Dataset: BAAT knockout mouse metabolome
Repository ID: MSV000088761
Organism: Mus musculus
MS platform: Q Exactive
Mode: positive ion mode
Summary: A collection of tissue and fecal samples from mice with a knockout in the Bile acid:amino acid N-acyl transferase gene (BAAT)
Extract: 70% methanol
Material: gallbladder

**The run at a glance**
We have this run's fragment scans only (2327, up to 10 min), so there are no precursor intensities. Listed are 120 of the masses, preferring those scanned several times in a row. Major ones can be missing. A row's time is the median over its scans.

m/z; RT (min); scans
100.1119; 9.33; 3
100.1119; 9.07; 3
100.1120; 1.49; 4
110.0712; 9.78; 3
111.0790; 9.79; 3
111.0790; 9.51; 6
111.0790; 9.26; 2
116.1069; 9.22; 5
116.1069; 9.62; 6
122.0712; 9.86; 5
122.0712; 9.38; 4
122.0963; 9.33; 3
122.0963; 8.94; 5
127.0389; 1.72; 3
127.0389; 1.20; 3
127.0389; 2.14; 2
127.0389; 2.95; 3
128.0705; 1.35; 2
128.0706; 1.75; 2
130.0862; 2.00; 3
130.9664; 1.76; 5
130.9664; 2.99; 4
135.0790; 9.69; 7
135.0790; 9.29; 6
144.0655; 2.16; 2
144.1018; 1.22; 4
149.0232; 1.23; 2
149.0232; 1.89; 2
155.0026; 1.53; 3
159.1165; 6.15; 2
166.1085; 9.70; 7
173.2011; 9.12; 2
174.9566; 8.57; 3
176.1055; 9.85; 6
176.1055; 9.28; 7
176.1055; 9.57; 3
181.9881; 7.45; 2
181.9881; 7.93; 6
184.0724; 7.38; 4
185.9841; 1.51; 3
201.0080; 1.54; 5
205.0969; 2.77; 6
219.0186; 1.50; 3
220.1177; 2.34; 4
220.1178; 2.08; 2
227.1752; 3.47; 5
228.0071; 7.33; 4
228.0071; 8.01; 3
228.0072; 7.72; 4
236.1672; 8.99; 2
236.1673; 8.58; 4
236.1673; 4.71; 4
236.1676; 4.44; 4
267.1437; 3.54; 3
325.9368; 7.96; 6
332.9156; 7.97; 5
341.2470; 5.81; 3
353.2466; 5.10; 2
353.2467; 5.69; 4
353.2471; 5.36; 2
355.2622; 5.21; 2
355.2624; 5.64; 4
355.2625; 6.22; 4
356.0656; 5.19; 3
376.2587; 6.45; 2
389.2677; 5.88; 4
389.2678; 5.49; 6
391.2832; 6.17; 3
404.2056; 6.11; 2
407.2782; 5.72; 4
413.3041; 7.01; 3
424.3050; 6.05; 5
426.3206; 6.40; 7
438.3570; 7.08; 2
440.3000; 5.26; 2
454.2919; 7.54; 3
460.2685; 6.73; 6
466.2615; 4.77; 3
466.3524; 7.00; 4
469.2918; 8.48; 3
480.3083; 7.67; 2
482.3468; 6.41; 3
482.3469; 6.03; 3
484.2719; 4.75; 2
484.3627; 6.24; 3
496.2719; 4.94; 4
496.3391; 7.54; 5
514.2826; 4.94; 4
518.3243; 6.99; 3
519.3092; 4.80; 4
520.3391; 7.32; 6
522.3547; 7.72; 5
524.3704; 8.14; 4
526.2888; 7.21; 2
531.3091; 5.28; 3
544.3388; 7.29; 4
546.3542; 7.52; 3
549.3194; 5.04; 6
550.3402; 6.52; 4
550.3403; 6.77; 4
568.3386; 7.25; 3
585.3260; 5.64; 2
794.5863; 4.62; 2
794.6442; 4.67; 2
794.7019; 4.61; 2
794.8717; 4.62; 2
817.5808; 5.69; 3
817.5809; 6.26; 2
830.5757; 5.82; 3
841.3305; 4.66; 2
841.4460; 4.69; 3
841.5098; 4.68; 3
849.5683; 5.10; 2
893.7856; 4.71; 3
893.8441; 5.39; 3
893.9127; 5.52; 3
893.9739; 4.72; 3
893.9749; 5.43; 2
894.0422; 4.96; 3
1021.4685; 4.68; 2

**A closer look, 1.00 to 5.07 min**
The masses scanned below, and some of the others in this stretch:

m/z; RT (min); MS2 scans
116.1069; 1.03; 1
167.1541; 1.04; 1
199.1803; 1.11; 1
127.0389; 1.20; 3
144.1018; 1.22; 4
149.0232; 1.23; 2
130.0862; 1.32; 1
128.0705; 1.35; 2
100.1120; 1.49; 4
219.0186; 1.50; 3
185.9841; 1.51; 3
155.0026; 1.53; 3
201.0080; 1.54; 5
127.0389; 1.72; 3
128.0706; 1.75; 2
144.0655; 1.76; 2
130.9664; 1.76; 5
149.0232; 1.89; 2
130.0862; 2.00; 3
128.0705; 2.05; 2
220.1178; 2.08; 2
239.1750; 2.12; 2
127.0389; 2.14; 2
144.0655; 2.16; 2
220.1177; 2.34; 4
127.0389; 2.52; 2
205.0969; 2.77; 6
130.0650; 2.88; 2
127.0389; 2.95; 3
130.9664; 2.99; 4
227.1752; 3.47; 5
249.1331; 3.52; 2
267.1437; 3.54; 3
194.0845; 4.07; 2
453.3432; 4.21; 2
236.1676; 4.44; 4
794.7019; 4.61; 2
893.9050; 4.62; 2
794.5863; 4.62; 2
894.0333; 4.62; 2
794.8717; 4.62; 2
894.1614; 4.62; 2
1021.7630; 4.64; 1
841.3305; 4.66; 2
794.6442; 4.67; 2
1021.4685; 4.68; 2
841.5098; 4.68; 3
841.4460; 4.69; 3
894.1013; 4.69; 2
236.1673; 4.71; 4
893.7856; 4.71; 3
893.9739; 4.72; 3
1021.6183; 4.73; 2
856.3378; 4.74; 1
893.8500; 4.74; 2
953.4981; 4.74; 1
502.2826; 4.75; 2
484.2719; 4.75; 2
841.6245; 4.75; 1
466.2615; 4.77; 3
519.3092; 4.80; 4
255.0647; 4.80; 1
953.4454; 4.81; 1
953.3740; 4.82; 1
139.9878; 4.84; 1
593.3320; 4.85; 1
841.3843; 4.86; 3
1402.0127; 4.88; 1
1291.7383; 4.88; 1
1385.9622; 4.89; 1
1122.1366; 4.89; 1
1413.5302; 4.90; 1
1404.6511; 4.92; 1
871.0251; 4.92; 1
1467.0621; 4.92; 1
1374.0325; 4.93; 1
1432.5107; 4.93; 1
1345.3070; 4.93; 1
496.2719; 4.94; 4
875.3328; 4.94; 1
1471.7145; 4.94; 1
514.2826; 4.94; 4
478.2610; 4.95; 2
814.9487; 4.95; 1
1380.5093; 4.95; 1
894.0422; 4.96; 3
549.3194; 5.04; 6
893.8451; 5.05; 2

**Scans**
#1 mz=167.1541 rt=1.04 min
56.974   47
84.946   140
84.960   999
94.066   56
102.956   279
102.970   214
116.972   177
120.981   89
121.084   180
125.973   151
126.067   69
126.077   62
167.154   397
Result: Ion formula probably C10H19N2+. This scan alone may not settle the call. Much of the strong signal is not assigned to this ion.

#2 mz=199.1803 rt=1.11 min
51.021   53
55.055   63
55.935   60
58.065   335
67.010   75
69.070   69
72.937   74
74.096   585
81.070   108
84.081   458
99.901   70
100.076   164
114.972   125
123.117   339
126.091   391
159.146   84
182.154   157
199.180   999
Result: [M+H]+ of C11H22N2O, probably N-(2,2,6,6-tetramethylpiperidin-4-yl)acetamide, CC(=O)NC1CC(C)(C)NC(C)(C)C1. Likely class: Piperidines.
Chance of each structure for C11H22N2O [M+H]+: N-(2,2,6,6-tetramethylpiperidin-4-yl)acetamide, CC(=O)NC1CC(C)(C)NC(C)(C)C1 (0.73); not listed (0.27)
Peaks: 199.180 C11H23N2O+ precursor; 182.154 C11H20NO+ loss of NH3; 126.091 C7H12NO+ loss of C4H11N; 123.117 C9H15+ loss of C2H8N2O; 100.076 C5H10NO+ loss of C6H13N; 84.081 C5H10N+ tetrahydropyridinium (piperidine type); 81.070 C6H9+; 74.096 C4H12N+; 69.070 C5H9+; 58.065 C3H8N+; 55.055 C4H7+

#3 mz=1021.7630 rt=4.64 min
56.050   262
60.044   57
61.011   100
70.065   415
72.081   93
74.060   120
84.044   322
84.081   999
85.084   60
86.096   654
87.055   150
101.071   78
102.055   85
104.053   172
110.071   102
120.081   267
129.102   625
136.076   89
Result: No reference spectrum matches. No confident formula. Low-mass fragments fit 136.076 C8H10NO+, 129.102 C6H13N2O+, 120.081 C8H10N+, 110.071 C5H8N3+, 102.055 C4H8NO2+, 101.071 C4H9N2O+, 87.055 C3H7N2O+, 86.096 C5H12N+, 84.081 C5H10N+, 84.044 C4H6NO+, 74.060 C3H8NO+, 72.081 C4H10N+, 70.065 C4H8N+, 60.044 C2H6NO+, 56.050 C3H6N+.

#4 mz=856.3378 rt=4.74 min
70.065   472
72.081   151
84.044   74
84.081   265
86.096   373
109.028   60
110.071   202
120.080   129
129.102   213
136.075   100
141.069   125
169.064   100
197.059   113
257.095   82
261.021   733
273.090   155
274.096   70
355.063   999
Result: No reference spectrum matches. No confident formula. Low-mass fragments fit 141.069 C11H9+, 136.075 C8H10NO+, 129.102 C6H13N2O+, 120.080 C8H10N+, 110.071 C5H8N3+, 109.028 C6H5O2+, 86.096 C5H12N+, 84.081 C5H10N+, 84.044 C4H6NO+, 72.081 C4H10N+, 70.065 C4H8N+.

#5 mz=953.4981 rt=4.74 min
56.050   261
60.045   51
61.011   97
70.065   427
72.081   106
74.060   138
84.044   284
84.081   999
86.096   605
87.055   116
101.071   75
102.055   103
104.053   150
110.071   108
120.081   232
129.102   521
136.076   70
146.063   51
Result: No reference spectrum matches. No confident formula. Low-mass fragments fit 136.076 C8H10NO+, 129.102 C6H13N2O+, 120.081 C8H10N+, 110.071 C5H8N3+, 102.055 C4H8NO2+, 101.071 C4H9N2O+, 87.055 C3H7N2O+, 86.096 C5H12N+, 84.081 C5H10N+, 84.044 C4H6NO+, 74.060 C3H8NO+, 72.081 C4H10N+, 70.065 C4H8N+, 60.045 C2H6NO+, 56.050 C3H6N+.

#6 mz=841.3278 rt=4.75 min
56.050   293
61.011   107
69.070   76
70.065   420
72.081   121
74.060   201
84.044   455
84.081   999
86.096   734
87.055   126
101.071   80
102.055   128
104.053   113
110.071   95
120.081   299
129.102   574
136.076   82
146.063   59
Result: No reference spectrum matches. No confident formula. Low-mass fragments fit 136.076 C8H10NO+, 129.102 C6H13N2O+, 120.081 C8H10N+, 110.071 C5H8N3+, 102.055 C4H8NO2+, 101.071 C4H9N2O+, 87.055 C3H7N2O+, 86.096 C5H12N+, 84.081 C5H10N+, 84.044 C4H6NO+, 74.060 C3H8NO+, 72.081 C4H10N+, 70.065 C4H8N+, 69.070 C5H9+, 56.050 C3H6N+.

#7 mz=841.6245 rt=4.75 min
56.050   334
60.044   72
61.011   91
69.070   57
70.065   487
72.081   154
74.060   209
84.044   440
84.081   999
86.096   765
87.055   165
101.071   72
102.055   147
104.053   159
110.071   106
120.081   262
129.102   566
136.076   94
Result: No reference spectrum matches. No confident formula. Low-mass fragments fit 136.076 C8H10NO+, 129.102 C6H13N2O+, 120.081 C8H10N+, 110.071 C5H8N3+, 102.055 C4H8NO2+, 101.071 C4H9N2O+, 87.055 C3H7N2O+, 86.096 C5H12N+, 84.081 C5H10N+, 84.044 C4H6NO+, 74.060 C3H8NO+, 72.081 C4H10N+, 70.065 C4H8N+, 69.070 C5H9+, 60.044 C2H6NO+, 56.050 C3H6N+.

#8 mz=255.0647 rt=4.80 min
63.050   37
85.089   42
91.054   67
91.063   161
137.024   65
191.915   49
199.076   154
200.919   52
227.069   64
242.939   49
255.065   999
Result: Ion formula C15H11O4+; adduct and structure open. May be an in-source fragment.

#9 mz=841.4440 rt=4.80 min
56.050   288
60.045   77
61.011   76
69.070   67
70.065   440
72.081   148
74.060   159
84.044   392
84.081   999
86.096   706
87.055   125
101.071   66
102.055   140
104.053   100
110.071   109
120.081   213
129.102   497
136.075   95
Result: Ion formula probably C41H61N8O11+. This ion alone may not settle the call.
Peaks: 136.075 C8H10NO+; 129.102 C6H13N2O+; 120.081 C8H10N+; 110.071 C5H8N3+; 102.055 C4H8NO2+; 101.071 C4H9N2O+; 87.055 C3H7N2O+; 86.096 C5H12N+; 84.081 C5H10N+; 84.044 C4H6NO+; 74.060 C3H8NO+; 72.081 C4H10N+; 70.065 C4H8N+; 69.070 C5H9+; 60.045 C2H6NO+; 56.050 C3H6N+

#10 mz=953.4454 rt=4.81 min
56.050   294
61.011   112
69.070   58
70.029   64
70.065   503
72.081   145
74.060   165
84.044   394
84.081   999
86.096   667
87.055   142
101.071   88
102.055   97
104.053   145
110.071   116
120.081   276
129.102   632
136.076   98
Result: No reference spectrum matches. No confident formula. Low-mass fragments fit 136.076 C8H10NO+, 129.102 C6H13N2O+, 120.081 C8H10N+, 110.071 C5H8N3+, 102.055 C4H8NO2+, 101.071 C4H9N2O+, 87.055 C3H7N2O+, 86.096 C5H12N+, 84.081 C5H10N+, 84.044 C4H6NO+, 74.060 C3H8NO+, 72.081 C4H10N+, 70.065 C4H8N+, 70.029 C3H4NO+, 69.070 C5H9+, 56.050 C3H6N+.

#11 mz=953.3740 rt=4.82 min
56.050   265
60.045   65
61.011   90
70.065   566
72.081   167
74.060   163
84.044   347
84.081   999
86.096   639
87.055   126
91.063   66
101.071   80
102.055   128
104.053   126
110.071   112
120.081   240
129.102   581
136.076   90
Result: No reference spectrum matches. No confident formula. Low-mass fragments fit 136.076 C8H10NO+, 129.102 C6H13N2O+, 120.081 C8H10N+, 110.071 C5H8N3+, 102.055 C4H8NO2+, 101.071 C4H9N2O+, 87.055 C3H7N2O+, 86.096 C5H12N+, 84.081 C5H10N+, 84.044 C4H6NO+, 74.060 C3H8NO+, 72.081 C4H10N+, 70.065 C4H8N+, 60.045 C2H6NO+, 56.050 C3H6N+.

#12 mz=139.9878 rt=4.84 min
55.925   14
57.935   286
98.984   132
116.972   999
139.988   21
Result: Reads as inorganic or metal-containing ion.

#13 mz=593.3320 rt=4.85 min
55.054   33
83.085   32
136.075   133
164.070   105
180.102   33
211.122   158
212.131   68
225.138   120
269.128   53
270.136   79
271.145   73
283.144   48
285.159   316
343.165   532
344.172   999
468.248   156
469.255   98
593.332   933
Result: C33H45N4O6+; most likely C33H44N4O6 as [M+H]+. No structure assigned. Likely class: Tetrapyrroles and derivatives.
Chance of each structure for C33H44N4O6 [M+H]+: CCC1=C(C)C(CC2=NC(=Cc3[nH]c(CC4NC(=O)C(C)C4CC)c(C)c3CCC(=O)O)C(CCC(=O)O)=C2C)NC1=O (in silico) (0.17); not listed (0.83)
Peaks: 593.332 C33H45N4O6+ precursor; 468.248 C26H34N3O5+; 344.172 C19H24N2O4+•; 343.165 C19H23N2O4+; 285.159 C17H21N2O2+; 283.144 C17H19N2O2+; 271.145 C16H19N2O2+; 269.128 C16H17N2O2+; 225.138 C15H17N2+; 211.122 C14H15N2+; 164.070 C9H10NO2+; 136.075 C8H10NO+

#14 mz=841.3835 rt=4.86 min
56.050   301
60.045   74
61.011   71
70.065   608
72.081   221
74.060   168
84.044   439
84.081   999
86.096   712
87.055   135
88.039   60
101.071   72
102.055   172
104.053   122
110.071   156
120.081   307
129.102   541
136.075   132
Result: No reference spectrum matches. No confident formula. Low-mass fragments fit 136.075 C8H10NO+, 129.102 C6H13N2O+, 120.081 C8H10N+, 110.071 C5H8N3+, 102.055 C4H8NO2+, 101.071 C4H9N2O+, 88.039 C3H6NO2+, 87.055 C3H7N2O+, 86.096 C5H12N+, 84.081 C5H10N+, 84.044 C4H6NO+, 74.060 C3H8NO+, 72.081 C4H10N+, 70.065 C4H8N+, 60.045 C2H6NO+, 56.050 C3H6N+.

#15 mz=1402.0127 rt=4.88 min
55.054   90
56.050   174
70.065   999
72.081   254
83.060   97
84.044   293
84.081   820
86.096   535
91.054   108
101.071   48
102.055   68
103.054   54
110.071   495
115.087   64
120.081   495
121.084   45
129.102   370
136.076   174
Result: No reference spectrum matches. No confident formula. Low-mass fragments fit 136.076 C8H10NO+, 129.102 C6H13N2O+, 120.081 C8H10N+, 115.087 C5H11N2O+, 110.071 C5H8N3+, 103.054 C8H7+, 102.055 C4H8NO2+, 91.054 C7H7+, 86.096 C5H12N+, 84.081 C5H10N+, 84.044 C4H6NO+, 83.060 C4H7N2+, 72.081 C4H10N+, 70.065 C4H8N+, 56.050 C3H6N+, 55.054 C4H7+.

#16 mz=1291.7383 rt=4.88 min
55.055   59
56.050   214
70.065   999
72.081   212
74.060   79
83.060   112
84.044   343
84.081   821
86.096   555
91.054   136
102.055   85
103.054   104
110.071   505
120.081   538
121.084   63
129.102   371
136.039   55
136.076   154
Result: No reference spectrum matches. No confident formula. Low-mass fragments fit 136.076 C8H10NO+, 129.102 C6H13N2O+, 120.081 C8H10N+, 110.071 C5H8N3+, 103.054 C8H7+, 102.055 C4H8NO2+, 91.054 C7H7+, 86.096 C5H12N+, 84.081 C5H10N+, 84.044 C4H6NO+, 83.060 C4H7N2+, 74.060 C3H8NO+, 72.081 C4H10N+, 70.065 C4H8N+, 56.050 C3H6N+, 55.055 C4H7+.

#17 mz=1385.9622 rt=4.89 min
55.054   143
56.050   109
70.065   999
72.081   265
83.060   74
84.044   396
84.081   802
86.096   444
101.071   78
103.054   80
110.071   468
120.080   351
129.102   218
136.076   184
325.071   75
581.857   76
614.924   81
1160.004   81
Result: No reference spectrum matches. No confident formula. Low-mass fragments fit 136.076 C8H10NO+, 129.102 C6H13N2O+, 120.080 C8H10N+, 110.071 C5H8N3+, 103.054 C8H7+, 101.071 C4H9N2O+, 86.096 C5H12N+, 84.081 C5H10N+, 84.044 C4H6NO+, 83.060 C4H7N2+, 72.081 C4H10N+, 70.065 C4H8N+, 56.050 C3H6N+, 55.054 C4H7+.

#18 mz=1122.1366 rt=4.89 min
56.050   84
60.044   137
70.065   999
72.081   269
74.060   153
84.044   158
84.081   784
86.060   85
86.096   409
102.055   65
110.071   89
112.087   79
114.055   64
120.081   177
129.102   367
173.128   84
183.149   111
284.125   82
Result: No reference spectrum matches. No confident formula. Low-mass fragments fit 129.102 C6H13N2O+, 120.081 C8H10N+, 114.055 C5H8NO2+, 112.087 C5H10N3+, 110.071 C5H8N3+, 102.055 C4H8NO2+, 86.096 C5H12N+, 86.060 C4H8NO+, 84.081 C5H10N+, 84.044 C4H6NO+, 74.060 C3H8NO+, 72.081 C4H10N+, 70.065 C4H8N+, 60.044 C2H6NO+, 56.050 C3H6N+.

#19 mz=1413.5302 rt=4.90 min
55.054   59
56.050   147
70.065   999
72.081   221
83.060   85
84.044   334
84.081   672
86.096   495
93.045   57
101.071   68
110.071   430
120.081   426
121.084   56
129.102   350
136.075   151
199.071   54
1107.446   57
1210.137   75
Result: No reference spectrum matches. No confident formula. Low-mass fragments fit 136.075 C8H10NO+, 129.102 C6H13N2O+, 120.081 C8H10N+, 110.071 C5H8N3+, 101.071 C4H9N2O+, 93.045 C5H5N2+, 86.096 C5H12N+, 84.081 C5H10N+, 84.044 C4H6NO+, 83.060 C4H7N2+, 72.081 C4H10N+, 70.065 C4H8N+, 56.050 C3H6N+, 55.054 C4H7+.

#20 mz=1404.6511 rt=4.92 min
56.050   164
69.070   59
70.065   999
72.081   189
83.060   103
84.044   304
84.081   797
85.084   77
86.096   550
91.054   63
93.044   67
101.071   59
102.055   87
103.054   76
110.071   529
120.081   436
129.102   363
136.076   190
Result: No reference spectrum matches. No confident formula. Low-mass fragments fit 136.076 C8H10NO+, 129.102 C6H13N2O+, 120.081 C8H10N+, 110.071 C5H8N3+, 103.054 C8H7+, 102.055 C4H8NO2+, 101.071 C4H9N2O+, 93.044 C5H5N2+, 91.054 C7H7+, 86.096 C5H12N+, 84.081 C5H10N+, 84.044 C4H6NO+, 83.060 C4H7N2+, 72.081 C4H10N+, 70.065 C4H8N+, 69.070 C5H9+, 56.050 C3H6N+.

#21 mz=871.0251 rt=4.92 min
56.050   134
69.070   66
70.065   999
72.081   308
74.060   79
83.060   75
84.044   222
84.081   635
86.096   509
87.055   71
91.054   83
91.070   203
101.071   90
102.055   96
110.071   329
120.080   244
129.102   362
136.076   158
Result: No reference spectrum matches. No confident formula. Low-mass fragments fit 136.076 C8H10NO+, 129.102 C6H13N2O+, 120.080 C8H10N+, 110.071 C5H8N3+, 102.055 C4H8NO2+, 101.071 C4H9N2O+, 91.054 C7H7+, 87.055 C3H7N2O+, 86.096 C5H12N+, 84.081 C5H10N+, 84.044 C4H6NO+, 83.060 C4H7N2+, 74.060 C3H8NO+, 72.081 C4H10N+, 70.065 C4H8N+, 69.070 C5H9+, 56.050 C3H6N+.

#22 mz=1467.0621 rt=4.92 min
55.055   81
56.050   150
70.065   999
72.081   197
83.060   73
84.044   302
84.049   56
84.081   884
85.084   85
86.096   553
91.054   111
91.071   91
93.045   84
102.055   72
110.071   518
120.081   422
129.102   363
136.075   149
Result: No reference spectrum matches. No confident formula. Low-mass fragments fit 136.075 C8H10NO+, 129.102 C6H13N2O+, 120.081 C8H10N+, 110.071 C5H8N3+, 102.055 C4H8NO2+, 93.045 C5H5N2+, 91.054 C7H7+, 86.096 C5H12N+, 84.081 C5H10N+, 84.044 C4H6NO+, 83.060 C4H7N2+, 72.081 C4H10N+, 70.065 C4H8N+, 56.050 C3H6N+, 55.055 C4H7+.

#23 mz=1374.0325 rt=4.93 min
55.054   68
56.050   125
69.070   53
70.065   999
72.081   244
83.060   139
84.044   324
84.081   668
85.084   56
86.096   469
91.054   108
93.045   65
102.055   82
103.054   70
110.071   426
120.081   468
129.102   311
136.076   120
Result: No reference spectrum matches. No confident formula. Low-mass fragments fit 136.076 C8H10NO+, 129.102 C6H13N2O+, 120.081 C8H10N+, 110.071 C5H8N3+, 103.054 C8H7+, 102.055 C4H8NO2+, 93.045 C5H5N2+, 91.054 C7H7+, 86.096 C5H12N+, 84.081 C5H10N+, 84.044 C4H6NO+, 83.060 C4H7N2+, 72.081 C4H10N+, 70.065 C4H8N+, 69.070 C5H9+, 56.050 C3H6N+, 55.054 C4H7+.

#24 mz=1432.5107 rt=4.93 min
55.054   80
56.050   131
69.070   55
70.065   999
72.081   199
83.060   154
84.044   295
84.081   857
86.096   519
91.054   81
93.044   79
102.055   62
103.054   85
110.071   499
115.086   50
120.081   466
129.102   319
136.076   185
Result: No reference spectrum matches. No confident formula. Low-mass fragments fit 136.076 C8H10NO+, 129.102 C6H13N2O+, 120.081 C8H10N+, 115.086 C5H11N2O+, 110.071 C5H8N3+, 103.054 C8H7+, 102.055 C4H8NO2+, 93.044 C5H5N2+, 91.054 C7H7+, 86.096 C5H12N+, 84.081 C5H10N+, 84.044 C4H6NO+, 83.060 C4H7N2+, 72.081 C4H10N+, 70.065 C4H8N+, 69.070 C5H9+, 56.050 C3H6N+, 55.054 C4H7+.

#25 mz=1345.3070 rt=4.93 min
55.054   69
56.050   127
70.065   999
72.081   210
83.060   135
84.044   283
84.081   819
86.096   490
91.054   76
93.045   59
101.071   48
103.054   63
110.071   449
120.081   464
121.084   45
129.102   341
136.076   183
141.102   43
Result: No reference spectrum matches. No confident formula. Low-mass fragments fit 136.076 C8H10NO+, 129.102 C6H13N2O+, 120.081 C8H10N+, 110.071 C5H8N3+, 103.054 C8H7+, 93.045 C5H5N2+, 91.054 C7H7+, 86.096 C5H12N+, 84.081 C5H10N+, 84.044 C4H6NO+, 83.060 C4H7N2+, 72.081 C4H10N+, 70.065 C4H8N+, 56.050 C3H6N+, 55.054 C4H7+.

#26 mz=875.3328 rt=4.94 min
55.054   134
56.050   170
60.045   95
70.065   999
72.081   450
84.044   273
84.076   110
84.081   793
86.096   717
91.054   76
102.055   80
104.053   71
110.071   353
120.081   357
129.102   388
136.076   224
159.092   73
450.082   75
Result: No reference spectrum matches. No confident formula. Low-mass fragments fit 159.092 C10H11N2+, 136.076 C8H10NO+, 129.102 C6H13N2O+, 120.081 C8H10N+, 110.071 C5H8N3+, 102.055 C4H8NO2+, 91.054 C7H7+, 86.096 C5H12N+, 84.081 C5H10N+, 84.044 C4H6NO+, 72.081 C4H10N+, 70.065 C4H8N+, 60.045 C2H6NO+, 56.050 C3H6N+, 55.054 C4H7+.

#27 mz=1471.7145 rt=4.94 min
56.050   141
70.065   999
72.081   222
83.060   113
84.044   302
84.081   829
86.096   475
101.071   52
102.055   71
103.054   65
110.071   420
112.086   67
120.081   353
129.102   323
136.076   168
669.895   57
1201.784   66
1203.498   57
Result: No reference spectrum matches. No confident formula. Low-mass fragments fit 136.076 C8H10NO+, 129.102 C6H13N2O+, 120.081 C8H10N+, 112.086 C5H10N3+, 110.071 C5H8N3+, 103.054 C8H7+, 102.055 C4H8NO2+, 101.071 C4H9N2O+, 86.096 C5H12N+, 84.081 C5H10N+, 84.044 C4H6NO+, 83.060 C4H7N2+, 72.081 C4H10N+, 70.065 C4H8N+, 56.050 C3H6N+.

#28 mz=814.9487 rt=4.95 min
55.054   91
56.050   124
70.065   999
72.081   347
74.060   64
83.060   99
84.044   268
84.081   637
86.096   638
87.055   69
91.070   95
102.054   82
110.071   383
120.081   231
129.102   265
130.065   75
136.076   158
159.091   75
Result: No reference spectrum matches. No confident formula. Low-mass fragments fit 159.091 C10H11N2+, 136.076 C8H10NO+, 130.065 C9H8N+, 129.102 C6H13N2O+, 120.081 C8H10N+, 110.071 C5H8N3+, 102.054 C4H8NO2+, 87.055 C3H7N2O+, 86.096 C5H12N+, 84.081 C5H10N+, 84.044 C4H6NO+, 83.060 C4H7N2+, 74.060 C3H8NO+, 72.081 C4H10N+, 70.065 C4H8N+, 56.050 C3H6N+, 55.054 C4H7+.

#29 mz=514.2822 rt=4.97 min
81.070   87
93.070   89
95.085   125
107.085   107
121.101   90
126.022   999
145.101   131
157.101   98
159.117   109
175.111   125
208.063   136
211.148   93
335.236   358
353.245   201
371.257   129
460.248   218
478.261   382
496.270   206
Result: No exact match. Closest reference: Taurodeoxycholic acid, CC(CCC(=O)NCCS(=O)(=O)O)C1CCC2C3CCC4CC(O)CCC4(C)C3CC(O)C12C ([M+H]+ 500.3040), shifted by +13.9793 (+O -H2). 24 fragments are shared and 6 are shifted. So [M+H]+ of C26H43NO7S. Treat the relationship as a lead only.
Peaks: 478.261 C26H40NO5S+ loss of 2 H2O; 335.236 C24H31O+; 211.148 C16H19+; 208.063 C7H14NO4S+; 175.111 C12H15O+; 159.117 C12H15+; 157.101 C12H13+; 145.101 C11H13+; 126.022 C2H8NO3S+; 121.101 C9H13+; 107.085 C8H11+; 95.085 C7H11+; 93.070 C7H9+; 81.070 C6H9+

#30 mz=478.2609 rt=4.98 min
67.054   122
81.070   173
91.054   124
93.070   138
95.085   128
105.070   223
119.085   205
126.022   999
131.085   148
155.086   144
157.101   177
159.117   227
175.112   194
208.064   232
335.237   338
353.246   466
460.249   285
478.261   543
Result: Elutes with scan 29, and together they fit one molecule, C26H43NO7S, as [M+H]+ there and [M+H-2H2O]+ here. That would make the ion C26H40NO5S+.
Peaks: 478.261 C26H40NO5S+ precursor; 353.246 C24H33O2+; 335.237 C24H31O+; 208.064 C7H14NO4S+; 175.112 C12H15O+; 159.117 C12H15+; 157.101 C12H13+; 131.085 C10H11+; 126.022 C2H8NO3S+; 119.085 C9H11+; 105.070 C8H9+; 95.085 C7H11+; 93.070 C7H9+; 91.054 C7H7+; 81.070 C6H9+; 67.054 C5H7+

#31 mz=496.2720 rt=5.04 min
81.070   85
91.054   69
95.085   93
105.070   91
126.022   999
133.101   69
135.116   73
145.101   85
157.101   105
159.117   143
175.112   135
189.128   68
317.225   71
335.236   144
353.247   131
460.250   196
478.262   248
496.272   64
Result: Appears at about the same time as scan 29, and together they fit one molecule, C26H43NO7S, as [M+H]+ there and [M+H-H2O]+ here. The ion is then C26H42NO6S+.
Peaks: 496.272 C26H42NO6S+ precursor; 478.262 C26H40NO5S+ loss of H2O; 460.250 C26H38NO4S+ loss of 2 H2O; 353.247 C24H33O2+; 335.236 C24H31O+; 189.128 C13H17O+; 175.112 C12H15O+; 159.117 C12H15+; 157.101 C12H13+; 145.101 C11H13+; 135.116 C10H15+; 133.101 C10H13+; 126.022 C2H8NO3S+; 105.070 C8H9+; 95.085 C7H11+; 91.054 C7H7+; 81.070 C6H9+

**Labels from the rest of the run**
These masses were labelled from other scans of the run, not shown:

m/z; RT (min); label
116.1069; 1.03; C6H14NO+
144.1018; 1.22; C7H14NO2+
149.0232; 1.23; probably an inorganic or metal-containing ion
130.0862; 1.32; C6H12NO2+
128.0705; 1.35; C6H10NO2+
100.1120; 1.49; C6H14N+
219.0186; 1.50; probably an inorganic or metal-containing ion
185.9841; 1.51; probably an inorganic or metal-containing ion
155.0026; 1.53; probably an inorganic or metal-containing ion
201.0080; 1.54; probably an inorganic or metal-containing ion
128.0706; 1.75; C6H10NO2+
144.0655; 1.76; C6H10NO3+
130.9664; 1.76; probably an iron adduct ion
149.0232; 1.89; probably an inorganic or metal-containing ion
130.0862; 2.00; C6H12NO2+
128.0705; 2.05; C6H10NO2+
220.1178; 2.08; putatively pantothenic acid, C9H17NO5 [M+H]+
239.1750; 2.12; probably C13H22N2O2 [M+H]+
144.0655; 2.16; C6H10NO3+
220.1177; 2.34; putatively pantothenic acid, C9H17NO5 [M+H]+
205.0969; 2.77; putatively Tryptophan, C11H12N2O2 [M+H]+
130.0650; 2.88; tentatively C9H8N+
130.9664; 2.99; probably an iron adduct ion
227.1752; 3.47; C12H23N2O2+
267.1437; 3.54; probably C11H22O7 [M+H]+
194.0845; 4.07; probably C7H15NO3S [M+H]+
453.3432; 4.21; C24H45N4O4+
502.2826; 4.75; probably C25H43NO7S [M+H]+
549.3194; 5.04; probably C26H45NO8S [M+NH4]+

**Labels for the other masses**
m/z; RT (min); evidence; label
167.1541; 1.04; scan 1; tentatively C10H19N2+ (the spectrum may be mixed)
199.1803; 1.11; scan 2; likely N-(2,2,6,6-tetramethylpiperidin-4-yl)acetamide, C11H22N2O [M+H]+, usually a lab contaminant
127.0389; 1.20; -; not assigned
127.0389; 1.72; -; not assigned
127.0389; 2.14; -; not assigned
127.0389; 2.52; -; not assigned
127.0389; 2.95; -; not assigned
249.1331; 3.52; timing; probably [M+H-H2O]+ of the molecule that gives 267.1437 (C11H22O7)
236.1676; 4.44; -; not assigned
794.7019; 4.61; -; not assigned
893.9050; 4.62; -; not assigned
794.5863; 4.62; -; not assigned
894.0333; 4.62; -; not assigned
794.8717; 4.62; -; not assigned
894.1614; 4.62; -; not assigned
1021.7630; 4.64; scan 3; not assigned
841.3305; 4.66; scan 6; not assigned
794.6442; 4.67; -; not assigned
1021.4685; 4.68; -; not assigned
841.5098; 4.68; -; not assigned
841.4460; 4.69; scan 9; tentatively C41H61N8O11+
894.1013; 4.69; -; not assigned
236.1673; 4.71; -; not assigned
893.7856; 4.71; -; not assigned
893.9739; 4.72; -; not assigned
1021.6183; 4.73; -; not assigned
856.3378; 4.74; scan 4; not assigned
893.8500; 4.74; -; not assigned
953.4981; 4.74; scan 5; not assigned
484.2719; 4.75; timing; probably [M+H-H2O]+ of the molecule that gives 502.2826 (C25H43NO7S)
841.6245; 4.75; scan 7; not assigned
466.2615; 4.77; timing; probably [M+H-2H2O]+ of the molecule that gives 502.2826 (C25H43NO7S)
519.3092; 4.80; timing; probably [M+NH4]+ of the molecule that gives 502.2826 (C25H43NO7S)
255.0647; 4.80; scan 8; probably C15H11O4+
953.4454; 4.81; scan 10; not assigned
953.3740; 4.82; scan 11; not assigned
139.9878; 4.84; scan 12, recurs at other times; probably an inorganic or metal-containing ion (perhaps background, or a peak's tail)
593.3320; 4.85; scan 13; probably C33H44N4O6 [M+H]+
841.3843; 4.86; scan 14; not assigned
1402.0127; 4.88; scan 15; not assigned
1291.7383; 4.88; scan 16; not assigned
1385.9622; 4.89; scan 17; not assigned
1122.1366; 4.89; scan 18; not assigned
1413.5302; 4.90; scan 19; not assigned
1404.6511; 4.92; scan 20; not assigned
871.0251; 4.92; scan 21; not assigned
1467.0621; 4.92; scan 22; not assigned
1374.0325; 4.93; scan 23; not assigned
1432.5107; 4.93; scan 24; not assigned
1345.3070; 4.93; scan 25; not assigned
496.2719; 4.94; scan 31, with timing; probably [M+H-H2O]+ of the molecule that gives 514.2826 (C26H43NO7S)
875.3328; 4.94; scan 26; not assigned
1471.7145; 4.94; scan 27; not assigned
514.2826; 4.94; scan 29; probably C26H43NO7S [M+H]+
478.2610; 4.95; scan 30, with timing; probably [M+H-2H2O]+ of the molecule that gives 514.2826 (C26H43NO7S)
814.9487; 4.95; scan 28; not assigned
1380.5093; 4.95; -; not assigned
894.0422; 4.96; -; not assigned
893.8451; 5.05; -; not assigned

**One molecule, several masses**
- At 3.54 min, 2 masses probably come from one molecule, C11H22O7: 267.1437 [M+H]+ and 249.1331 [M+H-H2O]+.
- At 4.75 min, 4 masses probably come from one molecule, C25H43NO7S: 502.2826 [M+H]+, 519.3092 [M+NH4]+, 484.2719 [M+H-H2O]+ and 466.2615 [M+H-2H2O]+.
- At 4.94 min, 3 masses probably come from one molecule, C26H43NO7S: 514.2826 [M+H]+, 496.2719 [M+H-H2O]+ and 478.2610 [M+H-2H2O]+.